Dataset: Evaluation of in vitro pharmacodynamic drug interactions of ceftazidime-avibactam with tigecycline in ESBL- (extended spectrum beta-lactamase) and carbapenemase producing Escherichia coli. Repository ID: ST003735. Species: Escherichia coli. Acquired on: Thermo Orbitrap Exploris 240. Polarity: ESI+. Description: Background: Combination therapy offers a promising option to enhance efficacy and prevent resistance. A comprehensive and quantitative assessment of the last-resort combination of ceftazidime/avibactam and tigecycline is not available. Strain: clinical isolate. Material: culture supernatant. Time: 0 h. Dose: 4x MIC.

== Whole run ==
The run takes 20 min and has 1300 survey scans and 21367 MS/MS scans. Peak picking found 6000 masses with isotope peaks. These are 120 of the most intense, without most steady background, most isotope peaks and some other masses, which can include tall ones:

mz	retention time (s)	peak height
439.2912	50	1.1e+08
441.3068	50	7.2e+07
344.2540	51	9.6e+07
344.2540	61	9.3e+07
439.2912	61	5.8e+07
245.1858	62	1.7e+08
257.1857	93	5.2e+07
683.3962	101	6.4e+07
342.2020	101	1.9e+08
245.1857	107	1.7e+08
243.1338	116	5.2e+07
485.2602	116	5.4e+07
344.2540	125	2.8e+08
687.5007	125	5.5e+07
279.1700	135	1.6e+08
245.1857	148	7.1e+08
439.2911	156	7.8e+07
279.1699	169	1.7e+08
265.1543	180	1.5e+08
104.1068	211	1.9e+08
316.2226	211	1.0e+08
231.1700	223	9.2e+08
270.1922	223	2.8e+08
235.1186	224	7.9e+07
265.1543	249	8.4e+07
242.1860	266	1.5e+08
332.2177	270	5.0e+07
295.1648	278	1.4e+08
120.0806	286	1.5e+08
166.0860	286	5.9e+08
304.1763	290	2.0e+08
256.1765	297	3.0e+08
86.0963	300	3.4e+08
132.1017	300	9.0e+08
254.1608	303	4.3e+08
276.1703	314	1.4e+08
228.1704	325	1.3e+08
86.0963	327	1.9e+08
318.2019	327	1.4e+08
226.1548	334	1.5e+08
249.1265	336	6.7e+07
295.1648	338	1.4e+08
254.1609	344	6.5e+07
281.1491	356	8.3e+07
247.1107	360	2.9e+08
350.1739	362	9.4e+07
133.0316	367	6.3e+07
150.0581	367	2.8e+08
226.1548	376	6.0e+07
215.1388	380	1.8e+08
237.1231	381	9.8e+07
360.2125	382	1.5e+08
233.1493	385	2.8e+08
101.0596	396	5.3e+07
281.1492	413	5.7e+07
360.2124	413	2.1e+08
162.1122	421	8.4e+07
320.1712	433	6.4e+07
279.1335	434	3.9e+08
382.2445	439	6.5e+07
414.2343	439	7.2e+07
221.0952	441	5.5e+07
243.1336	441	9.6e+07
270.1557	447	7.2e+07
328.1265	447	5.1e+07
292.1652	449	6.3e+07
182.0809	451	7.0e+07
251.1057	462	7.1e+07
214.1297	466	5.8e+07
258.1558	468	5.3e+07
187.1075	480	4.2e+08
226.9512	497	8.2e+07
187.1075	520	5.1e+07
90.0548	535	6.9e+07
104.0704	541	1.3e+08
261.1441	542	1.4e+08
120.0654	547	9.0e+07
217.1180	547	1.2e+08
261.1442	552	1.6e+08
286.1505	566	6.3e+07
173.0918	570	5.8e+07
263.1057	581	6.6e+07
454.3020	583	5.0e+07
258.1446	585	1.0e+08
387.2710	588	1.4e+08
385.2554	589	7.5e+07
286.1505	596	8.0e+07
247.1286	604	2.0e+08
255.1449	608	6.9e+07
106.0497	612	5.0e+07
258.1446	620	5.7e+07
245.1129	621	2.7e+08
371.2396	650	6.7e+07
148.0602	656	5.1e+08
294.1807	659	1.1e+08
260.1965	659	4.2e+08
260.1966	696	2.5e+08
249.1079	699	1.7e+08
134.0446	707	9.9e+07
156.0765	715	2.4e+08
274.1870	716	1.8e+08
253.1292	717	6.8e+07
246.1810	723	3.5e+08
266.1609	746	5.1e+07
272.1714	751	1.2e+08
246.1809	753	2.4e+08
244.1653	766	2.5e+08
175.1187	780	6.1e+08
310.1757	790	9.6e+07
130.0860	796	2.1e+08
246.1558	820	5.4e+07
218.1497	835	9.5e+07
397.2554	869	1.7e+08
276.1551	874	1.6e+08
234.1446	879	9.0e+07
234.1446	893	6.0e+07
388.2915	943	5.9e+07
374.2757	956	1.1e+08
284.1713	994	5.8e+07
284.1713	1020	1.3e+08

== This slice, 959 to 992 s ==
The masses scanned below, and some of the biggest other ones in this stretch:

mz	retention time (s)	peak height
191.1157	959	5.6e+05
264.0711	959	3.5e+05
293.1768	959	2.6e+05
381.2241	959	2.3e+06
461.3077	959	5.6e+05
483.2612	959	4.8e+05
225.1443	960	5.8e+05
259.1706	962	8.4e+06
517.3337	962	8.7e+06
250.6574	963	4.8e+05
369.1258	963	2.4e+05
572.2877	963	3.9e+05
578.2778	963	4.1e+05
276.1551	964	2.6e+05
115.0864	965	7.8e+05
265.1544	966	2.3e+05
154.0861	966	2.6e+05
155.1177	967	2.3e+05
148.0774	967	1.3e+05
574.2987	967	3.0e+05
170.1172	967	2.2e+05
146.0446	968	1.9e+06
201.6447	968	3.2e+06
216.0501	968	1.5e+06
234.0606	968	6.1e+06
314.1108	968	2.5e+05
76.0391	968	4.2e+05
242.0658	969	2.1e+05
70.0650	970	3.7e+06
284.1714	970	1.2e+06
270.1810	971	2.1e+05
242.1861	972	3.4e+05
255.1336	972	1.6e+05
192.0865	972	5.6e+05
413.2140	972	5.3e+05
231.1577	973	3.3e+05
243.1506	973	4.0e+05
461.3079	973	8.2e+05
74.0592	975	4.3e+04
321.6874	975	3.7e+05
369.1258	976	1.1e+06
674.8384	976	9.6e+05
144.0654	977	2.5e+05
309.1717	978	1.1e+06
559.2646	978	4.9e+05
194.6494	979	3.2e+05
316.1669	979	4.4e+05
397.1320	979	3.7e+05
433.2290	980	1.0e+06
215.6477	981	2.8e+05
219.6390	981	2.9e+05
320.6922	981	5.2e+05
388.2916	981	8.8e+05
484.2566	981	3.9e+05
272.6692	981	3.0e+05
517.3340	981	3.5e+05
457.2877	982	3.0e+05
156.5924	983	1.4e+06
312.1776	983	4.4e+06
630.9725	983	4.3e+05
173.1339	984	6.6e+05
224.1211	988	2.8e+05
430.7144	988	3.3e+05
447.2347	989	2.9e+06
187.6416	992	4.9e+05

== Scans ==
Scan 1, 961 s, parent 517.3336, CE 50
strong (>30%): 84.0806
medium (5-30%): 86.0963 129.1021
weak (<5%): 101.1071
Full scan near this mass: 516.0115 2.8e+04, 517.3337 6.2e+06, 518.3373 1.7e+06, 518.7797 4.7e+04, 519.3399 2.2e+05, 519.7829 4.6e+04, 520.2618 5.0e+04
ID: The ion is C23H45N6O7+. Estimated probability 1.00. Class: Polypeptides.
Peaks: 84.0806: C5H10N+; 86.0963: C5H12N+; 101.1071: C5H13N2+; 129.1021: C6H13N2O+

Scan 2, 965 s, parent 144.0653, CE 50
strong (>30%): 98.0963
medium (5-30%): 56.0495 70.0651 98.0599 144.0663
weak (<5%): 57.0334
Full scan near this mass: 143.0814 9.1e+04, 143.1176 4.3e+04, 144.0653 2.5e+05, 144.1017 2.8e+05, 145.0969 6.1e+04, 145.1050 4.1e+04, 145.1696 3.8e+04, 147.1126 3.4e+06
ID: Likely formula C6H9NO3 ([M+H]+, ion C6H10NO3+). Some main peaks are unassigned, so the spectrum may be mixed. The spectrum may be mixed.

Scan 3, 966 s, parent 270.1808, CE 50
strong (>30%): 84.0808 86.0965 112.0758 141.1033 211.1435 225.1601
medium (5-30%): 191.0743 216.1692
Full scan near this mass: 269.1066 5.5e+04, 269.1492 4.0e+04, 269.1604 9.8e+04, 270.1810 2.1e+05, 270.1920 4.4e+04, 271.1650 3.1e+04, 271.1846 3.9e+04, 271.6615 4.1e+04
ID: The ion is C13H24N3O3+. Estimated probability 0.94. Class: Carboxylic acids and derivatives.
Peaks: 84.0808: C5H10N+; 86.0965: C5H12N+; 112.0758: C6H10NO+; 211.1435: C11H19N2O2+ loss of C2H5NO; 225.1601: C12H21N2O2+ loss of CH3NO

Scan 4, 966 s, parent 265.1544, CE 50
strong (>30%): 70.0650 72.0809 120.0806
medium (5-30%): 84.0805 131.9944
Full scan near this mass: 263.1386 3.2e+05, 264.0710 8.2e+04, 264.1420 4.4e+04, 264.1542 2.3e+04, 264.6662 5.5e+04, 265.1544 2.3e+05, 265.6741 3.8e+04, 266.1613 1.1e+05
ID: Likely formula C14H20N2O3 ([M+H]+, ion C14H21N2O3+). Estimated probability 0.91. Class: Carboxylic acids and derivatives.
Possible structures for C14H20N2O3 [M+H]+ (probability): Valylphenylalanine, CC(C)C(N)C(=O)NC(Cc1ccccc1)C(=O)O, p=29%; Phenylalanylvaline, CC(C)C(NC(=O)C(N)Cc1ccccc1)C(=O)O, p=7%; none of these, p=64%
Peaks: 70.0650: C4H8N+; 72.0809: C4H10N+; 84.0805: C5H10N+; 120.0806: C8H10N+

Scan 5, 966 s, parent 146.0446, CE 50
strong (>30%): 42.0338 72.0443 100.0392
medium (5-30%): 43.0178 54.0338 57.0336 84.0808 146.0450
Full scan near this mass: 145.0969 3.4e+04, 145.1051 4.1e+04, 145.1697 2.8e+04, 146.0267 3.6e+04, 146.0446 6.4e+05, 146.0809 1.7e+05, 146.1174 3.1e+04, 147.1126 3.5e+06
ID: The ion is C5H8NO4+. Estimated probability 1.00. Class: Carboxylic acids and derivatives.
Peaks: 42.0338: C2H4N+; 43.0178: C2H3O+; 54.0338: C3H4N+ loss of C2H4O4; 57.0336: C3H5O+ loss of C2H3NO3; 72.0443: C3H6NO+ loss of C2H2O3; 100.0392: C4H6NO2+ loss of CH2O2; 146.0450: precursor

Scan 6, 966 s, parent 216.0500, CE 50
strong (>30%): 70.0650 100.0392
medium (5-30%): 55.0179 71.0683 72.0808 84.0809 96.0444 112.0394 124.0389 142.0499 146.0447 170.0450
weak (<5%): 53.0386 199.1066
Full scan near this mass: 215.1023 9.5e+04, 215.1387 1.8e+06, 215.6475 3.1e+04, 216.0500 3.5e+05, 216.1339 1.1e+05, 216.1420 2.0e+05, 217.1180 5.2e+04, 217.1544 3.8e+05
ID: The ion is C8H10NO6+. Estimated probability 1.00. Class: Carboxylic acids and derivatives.
Possible structures for C8H9NO6 [M+H]+ (probability): 2-(2,5-dihydroxypyrrol-1-yl)butanedioic acid, O=C(O)CC(C(=O)O)n1c(O)ccc1O, p=45%; none of these, p=55%
Peaks: 53.0386: C4H5+; 55.0179: C3H3O+; 70.0650: C4H8N+; 84.0809: C5H10N+; 96.0444: C5H6NO+; 100.0392: C4H6NO2+; 112.0394: C5H6NO2+; 124.0389: C6H6NO2+ loss of C2H4O4; 142.0499: C6H8NO3+ loss of C2H2O3; 146.0447: C5H8NO4+ loss of C3H2O2; 170.0450: C7H8NO4+ loss of CH2O2

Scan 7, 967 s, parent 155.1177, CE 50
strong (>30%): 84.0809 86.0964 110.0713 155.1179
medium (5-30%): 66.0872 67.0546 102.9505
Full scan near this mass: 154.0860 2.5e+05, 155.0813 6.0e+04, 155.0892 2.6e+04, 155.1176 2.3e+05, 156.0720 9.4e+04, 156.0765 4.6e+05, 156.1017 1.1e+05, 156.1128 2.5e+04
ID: The ion is C8H15N2O+. Estimated probability 0.99.
Peaks: 67.0546: C5H7+ loss of C3H8N2O; 84.0809: C5H10N+ loss of C3H5NO; 86.0964: C5H12N+ loss of C3H3NO; 155.1179: precursor

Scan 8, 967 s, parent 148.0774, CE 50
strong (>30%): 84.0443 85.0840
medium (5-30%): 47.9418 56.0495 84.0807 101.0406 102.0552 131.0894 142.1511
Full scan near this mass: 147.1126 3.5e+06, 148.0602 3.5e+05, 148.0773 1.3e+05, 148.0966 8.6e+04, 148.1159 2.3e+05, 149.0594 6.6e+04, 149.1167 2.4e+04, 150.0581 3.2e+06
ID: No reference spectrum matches. No confident formula. Low-mass fragments fit 84.0807 C5H10N+, 56.0495 C3H6N+. The spectrum may be mixed.

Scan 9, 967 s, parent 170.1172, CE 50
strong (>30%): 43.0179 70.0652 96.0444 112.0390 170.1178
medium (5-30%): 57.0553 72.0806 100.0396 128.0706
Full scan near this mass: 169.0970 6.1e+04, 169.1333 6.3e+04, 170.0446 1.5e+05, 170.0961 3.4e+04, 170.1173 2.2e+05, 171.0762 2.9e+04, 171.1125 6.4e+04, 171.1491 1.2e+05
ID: Likely formula C9H15NO2 ([M+H]+, ion C9H16NO2+). Estimated probability 0.72.
Peaks: 43.0179: C2H3O+; 70.0652: C4H8N+; 72.0806: C4H10N+ loss of C5H6O2; 96.0444: C5H6NO+ loss of C4H10O; 100.0396: C4H6NO2+ loss of C5H10; 112.0390: C5H6NO2+ loss of C4H10; 128.0706: C6H10NO2+ loss of C3H6; 170.1178: precursor

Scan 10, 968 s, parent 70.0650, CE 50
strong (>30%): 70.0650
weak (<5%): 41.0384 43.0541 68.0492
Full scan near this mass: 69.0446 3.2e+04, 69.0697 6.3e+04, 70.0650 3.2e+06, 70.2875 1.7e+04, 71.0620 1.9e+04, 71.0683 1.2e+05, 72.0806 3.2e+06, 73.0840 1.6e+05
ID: The ion is C4H8N+. Estimated probability 0.99.
Peaks: 41.0384: C3H5+ loss of CH3N; 43.0541: C3H7+ loss of HCN; 70.0650: precursor

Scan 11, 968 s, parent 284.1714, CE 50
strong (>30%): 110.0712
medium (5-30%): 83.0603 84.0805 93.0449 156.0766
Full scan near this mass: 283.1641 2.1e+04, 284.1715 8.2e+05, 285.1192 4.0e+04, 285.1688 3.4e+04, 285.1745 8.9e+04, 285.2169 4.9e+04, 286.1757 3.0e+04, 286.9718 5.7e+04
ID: [M+H]+ of C12H21N5O3; a weak lead is Histidinyl-Lysine, NCCCCC(NC(=O)C(N)Cc1c[nH]cn1)C(=O)O or something close to it. Estimated probability 0.51. Class: Carboxylic acids and derivatives.
Possible structures for C12H21N5O3 [M+H]+ (probability): Histidinyl-Lysine, NCCCCC(NC(=O)C(N)Cc1c[nH]cn1)C(=O)O, p=33%; lysylhistidine, NCCCCC(N)C(=O)NC(Cc1cnc[nH]1)C(=O)O, p=14%; none of these, p=53%
Peaks: 83.0603: C4H7N2+; 84.0805: C5H10N+; 93.0449: C5H5N2+; 110.0712: C5H8N3+; 156.0766: C6H10N3O2+

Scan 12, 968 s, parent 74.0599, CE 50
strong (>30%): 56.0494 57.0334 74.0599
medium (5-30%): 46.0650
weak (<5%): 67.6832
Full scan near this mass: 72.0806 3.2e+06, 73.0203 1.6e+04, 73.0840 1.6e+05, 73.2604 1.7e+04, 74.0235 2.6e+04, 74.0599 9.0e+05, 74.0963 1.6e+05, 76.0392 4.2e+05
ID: Likely formula C3H7NO ([M+H]+, ion C3H8NO+). Estimated probability 0.89.
Possible structures for C3H7NO [M+H]+ (probability): Aminoacetone, CC(=O)CN, p=39%; Propanamide, CCC(N)=O, p=9%; 2-aminoprop-2-en-1-ol, C=C(N)CO, p=3%; none of these, p=49%
Peaks: 46.0650: C2H8N+ loss of CO; 56.0494: C3H6N+ loss of H2O; 57.0334: C3H5O+ loss of NH3; 74.0599: precursor

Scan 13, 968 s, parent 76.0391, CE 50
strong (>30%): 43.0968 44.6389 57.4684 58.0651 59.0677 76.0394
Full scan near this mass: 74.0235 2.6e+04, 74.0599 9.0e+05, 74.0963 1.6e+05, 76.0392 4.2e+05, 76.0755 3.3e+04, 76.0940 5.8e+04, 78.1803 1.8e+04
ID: Best ion formula, uncertain: C2H6NO2+. Some main peaks are unassigned, so the spectrum may be mixed.

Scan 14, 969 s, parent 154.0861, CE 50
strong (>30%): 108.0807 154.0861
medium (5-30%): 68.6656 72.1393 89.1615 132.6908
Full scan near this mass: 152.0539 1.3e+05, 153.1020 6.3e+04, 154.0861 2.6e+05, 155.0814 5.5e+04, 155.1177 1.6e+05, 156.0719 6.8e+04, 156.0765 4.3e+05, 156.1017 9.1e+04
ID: Likely formula C8H11NO2 ([M+H]+, ion C8H12NO2+). A better scan would help confirm this. Estimated probability 0.73.
Peaks: 108.0807: C7H10N+ loss of CH2O2; 154.0861: precursor

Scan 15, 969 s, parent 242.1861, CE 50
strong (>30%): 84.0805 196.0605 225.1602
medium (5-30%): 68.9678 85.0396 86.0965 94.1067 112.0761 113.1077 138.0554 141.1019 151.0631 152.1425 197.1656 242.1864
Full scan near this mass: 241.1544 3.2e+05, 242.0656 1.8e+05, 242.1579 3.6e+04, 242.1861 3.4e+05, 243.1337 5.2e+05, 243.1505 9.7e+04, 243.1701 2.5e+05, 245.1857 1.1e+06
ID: Likely formula C12H23N3O2 ([M+H]+, ion C12H24N3O2+). Estimated probability 0.70.
Possible structures for C12H23N3O2 [M+H]+ (probability): 3-(4-aminobutyl)-6-(2-methylpropyl)piperazine-2,5-dione, CC(C)CC1NC(=O)C(CCCCN)NC1=O, p=34%; 3-(4-aminobutyl)-6-[(2S)-butan-2-yl]piperazine-2,5-dione, CCC(C)C1NC(=O)C(CCCCN)NC1=O (in silico), p=12%; none of these, p=54%
Peaks: 84.0805: C5H10N+; 85.0396: C3H5N2O+; 86.0965: C5H12N+; 112.0761: C6H10NO+; 113.1077: C6H13N2+; 141.1019: C7H13N2O+; 152.1425: C10H18N+ loss of C2H6N2O2; 197.1656: C11H21N2O+ loss of CH3NO; 225.1602: C12H21N2O2+ loss of NH3; 242.1864: precursor

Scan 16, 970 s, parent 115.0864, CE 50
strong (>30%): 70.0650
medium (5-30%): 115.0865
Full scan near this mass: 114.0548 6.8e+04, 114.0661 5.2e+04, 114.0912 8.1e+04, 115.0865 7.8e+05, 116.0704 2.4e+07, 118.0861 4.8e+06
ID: The ion is C5H11N2O+. Estimated probability 1.00. Class: Carboxylic acids and derivatives.
Possible structures (probability): 3-aminopiperidin-2-one, NC1CCCNC1=O as [M+H]+, p=27%; Ornithine, NCCCC(N)C(=O)O as [M+H-H2O]+, p=27%; prolinamide, NC(=O)C1CCCN1 as [M+H]+, p=7%; none of these, p=39%
Peaks: 70.0650: C4H8N+ loss of CH3NO; 115.0865: precursor

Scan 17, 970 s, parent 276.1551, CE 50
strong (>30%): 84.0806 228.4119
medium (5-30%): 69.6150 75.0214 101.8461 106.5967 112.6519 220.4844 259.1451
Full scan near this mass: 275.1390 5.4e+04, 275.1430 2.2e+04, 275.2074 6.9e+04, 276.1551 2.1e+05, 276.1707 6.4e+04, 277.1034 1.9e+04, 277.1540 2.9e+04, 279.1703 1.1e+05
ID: Likely formula C11H21N3O5 ([M+H]+, ion C11H22N3O5+). Estimated probability 0.93. Class: Carboxylic acids and derivatives. A better scan would help confirm this.
Possible structures for C11H21N3O5 [M+H]+ (probability): lysylglutamic acid, NCCCCC(N)C(=O)NC(CCC(=O)O)C(=O)O, p=48%; gamma-Glutamyllysine, NCCCCC(NC(=O)CCC(N)C(=O)O)C(=O)O, p=3%; none of these, p=49%
Peaks: 84.0806: C5H10N+

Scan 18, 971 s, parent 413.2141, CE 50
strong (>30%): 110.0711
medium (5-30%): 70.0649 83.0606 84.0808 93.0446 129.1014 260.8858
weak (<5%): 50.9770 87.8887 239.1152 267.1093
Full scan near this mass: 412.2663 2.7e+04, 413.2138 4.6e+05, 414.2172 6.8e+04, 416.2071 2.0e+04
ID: [M+H]+ of C17H28N6O6; a weak lead is NCCCCC(NC(=O)C(N)Cc1cnc[nH]1)C(=O)NC(CCC(=O)O)C(=O)O or something close to it. Estimated probability 0.59. Class: Polypeptides.
Peaks: 70.0649: C4H8N+; 83.0606: C4H7N2+; 84.0808: C5H10N+; 93.0446: C5H5N2+; 110.0711: C5H8N3+; 129.1014: C6H13N2O+; 267.1093: C11H15N4O4+

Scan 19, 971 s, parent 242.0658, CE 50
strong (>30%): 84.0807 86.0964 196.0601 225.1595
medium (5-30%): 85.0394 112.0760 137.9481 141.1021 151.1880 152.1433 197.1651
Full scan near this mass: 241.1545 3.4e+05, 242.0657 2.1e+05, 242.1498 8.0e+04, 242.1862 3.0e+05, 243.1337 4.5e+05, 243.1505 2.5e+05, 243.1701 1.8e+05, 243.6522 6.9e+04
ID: Likely formula C10H11NO6 ([M+H]+, ion C10H12NO6+). The spectrum may be mixed.

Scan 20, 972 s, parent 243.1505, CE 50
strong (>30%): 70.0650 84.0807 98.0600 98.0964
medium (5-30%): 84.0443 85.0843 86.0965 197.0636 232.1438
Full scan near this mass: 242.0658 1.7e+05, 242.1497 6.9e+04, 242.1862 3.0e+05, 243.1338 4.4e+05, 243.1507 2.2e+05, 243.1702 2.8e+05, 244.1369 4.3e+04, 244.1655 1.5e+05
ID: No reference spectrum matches. No confident formula. Low-mass fragments fit 98.0964 C6H12N+, 98.0600 C5H8NO+, 84.0807 C5H10N+, 84.0443 C4H6NO+, 70.0650 C4H8N+. The spectrum may be mixed.

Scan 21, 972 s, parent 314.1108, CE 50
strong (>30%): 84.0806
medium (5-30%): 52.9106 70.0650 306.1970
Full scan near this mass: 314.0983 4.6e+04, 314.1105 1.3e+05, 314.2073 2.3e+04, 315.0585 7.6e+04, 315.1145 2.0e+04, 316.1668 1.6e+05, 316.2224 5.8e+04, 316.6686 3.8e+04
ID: Likely formula C11H21N3O5 ([M+K]+, ion C11H21KN3O5+). Estimated probability 0.92. Class: Carboxylic acids and derivatives. Another ion of the same compound would help confirm this.
Peaks: 70.0650: C4H8N+; 84.0806: C5H10N+

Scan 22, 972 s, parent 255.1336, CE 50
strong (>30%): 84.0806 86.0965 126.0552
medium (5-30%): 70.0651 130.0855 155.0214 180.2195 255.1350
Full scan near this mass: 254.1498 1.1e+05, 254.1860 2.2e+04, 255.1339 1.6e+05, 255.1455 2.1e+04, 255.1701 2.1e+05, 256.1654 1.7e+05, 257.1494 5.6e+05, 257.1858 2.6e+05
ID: Likely formula C12H18N2O4 ([M+H]+, ion C12H19N2O4+). Estimated probability 0.84. Class: Carboxylic acids and derivatives. The spectrum may be mixed.
Possible structures for C12H18N2O4 [M+H]+ (probability): Pyridosine, Cc1cc(=O)c(O)cn1CCCCC(N)C(=O)O, p=48%; none of these, p=52%
Peaks: 70.0651: C4H8N+; 84.0806: C5H10N+; 86.0965: C5H12N+; 126.0552: C6H8NO2+; 130.0855: C6H12NO2+; 155.0214: C6H5NO4+•; 255.1350: precursor

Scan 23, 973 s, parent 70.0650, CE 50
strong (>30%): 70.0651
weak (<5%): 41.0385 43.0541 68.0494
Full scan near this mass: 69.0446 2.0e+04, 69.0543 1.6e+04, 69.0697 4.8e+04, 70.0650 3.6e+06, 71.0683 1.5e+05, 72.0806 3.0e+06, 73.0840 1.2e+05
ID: The ion is C4H8N+. Estimated probability 0.99.
Peaks: 41.0385: C3H5+ loss of CH3N; 43.0541: C3H7+ loss of HCN; 70.0651: precursor

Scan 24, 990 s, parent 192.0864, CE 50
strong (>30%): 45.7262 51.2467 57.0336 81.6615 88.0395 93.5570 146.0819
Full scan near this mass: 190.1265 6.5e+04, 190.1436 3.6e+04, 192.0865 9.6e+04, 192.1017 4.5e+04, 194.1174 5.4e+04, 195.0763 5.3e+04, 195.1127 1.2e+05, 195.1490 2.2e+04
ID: The ion is C7H14NO5+. Estimated probability 0.99.
Peaks: 57.0336: C3H5O+; 88.0395: C3H6NO2+; 146.0819: C6H12NO3+ loss of CH2O2

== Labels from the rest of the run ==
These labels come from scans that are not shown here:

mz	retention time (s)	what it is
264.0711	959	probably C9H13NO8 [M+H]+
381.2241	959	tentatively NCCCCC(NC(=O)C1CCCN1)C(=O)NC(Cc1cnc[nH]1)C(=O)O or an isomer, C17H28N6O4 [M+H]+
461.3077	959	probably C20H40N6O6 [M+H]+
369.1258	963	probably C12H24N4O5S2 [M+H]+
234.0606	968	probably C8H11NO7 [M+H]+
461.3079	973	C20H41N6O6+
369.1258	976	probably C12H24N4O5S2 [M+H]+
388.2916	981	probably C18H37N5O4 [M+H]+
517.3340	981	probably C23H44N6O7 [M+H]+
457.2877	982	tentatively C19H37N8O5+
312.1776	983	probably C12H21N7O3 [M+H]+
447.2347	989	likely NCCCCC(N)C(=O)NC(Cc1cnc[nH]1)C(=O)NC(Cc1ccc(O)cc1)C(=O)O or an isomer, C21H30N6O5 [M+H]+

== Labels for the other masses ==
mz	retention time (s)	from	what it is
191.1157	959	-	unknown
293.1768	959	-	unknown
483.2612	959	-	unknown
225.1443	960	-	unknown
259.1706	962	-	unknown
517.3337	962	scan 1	C23H45N6O7+
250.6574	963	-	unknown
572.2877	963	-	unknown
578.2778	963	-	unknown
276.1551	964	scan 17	probably C11H21N3O5 [M+H]+
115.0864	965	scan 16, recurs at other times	C5H11N2O+ (perhaps background, or a peak's tail)
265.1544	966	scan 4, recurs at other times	probably C14H20N2O3 [M+H]+ (perhaps background, or a peak's tail)
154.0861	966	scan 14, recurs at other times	probably C8H11NO2 [M+H]+ (perhaps background, or a peak's tail)
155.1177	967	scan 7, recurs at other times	C8H15N2O+ (perhaps background, or a peak's tail)
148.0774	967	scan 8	unknown
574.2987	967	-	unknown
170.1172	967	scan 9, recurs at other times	probably C9H15NO2 [M+H]+ (perhaps background, or a peak's tail)
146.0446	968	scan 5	C5H8NO4+
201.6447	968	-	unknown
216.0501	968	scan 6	C8H10NO6+
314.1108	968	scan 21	probably C11H21N3O5 [M+K]+
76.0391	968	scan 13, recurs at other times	tentatively C2H6NO2+ (the spectrum may be mixed) (perhaps background, or a peak's tail)
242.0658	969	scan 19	probably C10H11NO6 [M+H]+ (the spectrum may be mixed)
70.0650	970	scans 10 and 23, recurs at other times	C4H8N+ (perhaps background, or a peak's tail)
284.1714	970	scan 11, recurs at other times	tentatively Histidinyl-Lysine or an isomer, C12H21N5O3 [M+H]+ (perhaps background, or a peak's tail)
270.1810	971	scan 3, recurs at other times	C13H24N3O3+ (perhaps background, or a peak's tail)
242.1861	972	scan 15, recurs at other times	probably C12H23N3O2 [M+H]+ (perhaps background, or a peak's tail)
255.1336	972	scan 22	probably C12H18N2O4 [M+H]+ (the spectrum may be mixed)
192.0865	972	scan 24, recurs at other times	C7H14NO5+ (perhaps background, or a peak's tail)
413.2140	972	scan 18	tentatively NCCCCC(NC(=O)C(N)Cc1cnc[nH]1)C(=O)NC(CCC(=O)O)C(=O)O or an isomer, C17H28N6O6 [M+H]+
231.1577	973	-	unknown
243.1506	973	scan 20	unknown
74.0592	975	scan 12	probably C3H7NO [M+H]+
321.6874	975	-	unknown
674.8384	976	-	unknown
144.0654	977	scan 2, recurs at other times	probably C6H9NO3 [M+H]+ (the spectrum may be mixed) (perhaps background, or a peak's tail)
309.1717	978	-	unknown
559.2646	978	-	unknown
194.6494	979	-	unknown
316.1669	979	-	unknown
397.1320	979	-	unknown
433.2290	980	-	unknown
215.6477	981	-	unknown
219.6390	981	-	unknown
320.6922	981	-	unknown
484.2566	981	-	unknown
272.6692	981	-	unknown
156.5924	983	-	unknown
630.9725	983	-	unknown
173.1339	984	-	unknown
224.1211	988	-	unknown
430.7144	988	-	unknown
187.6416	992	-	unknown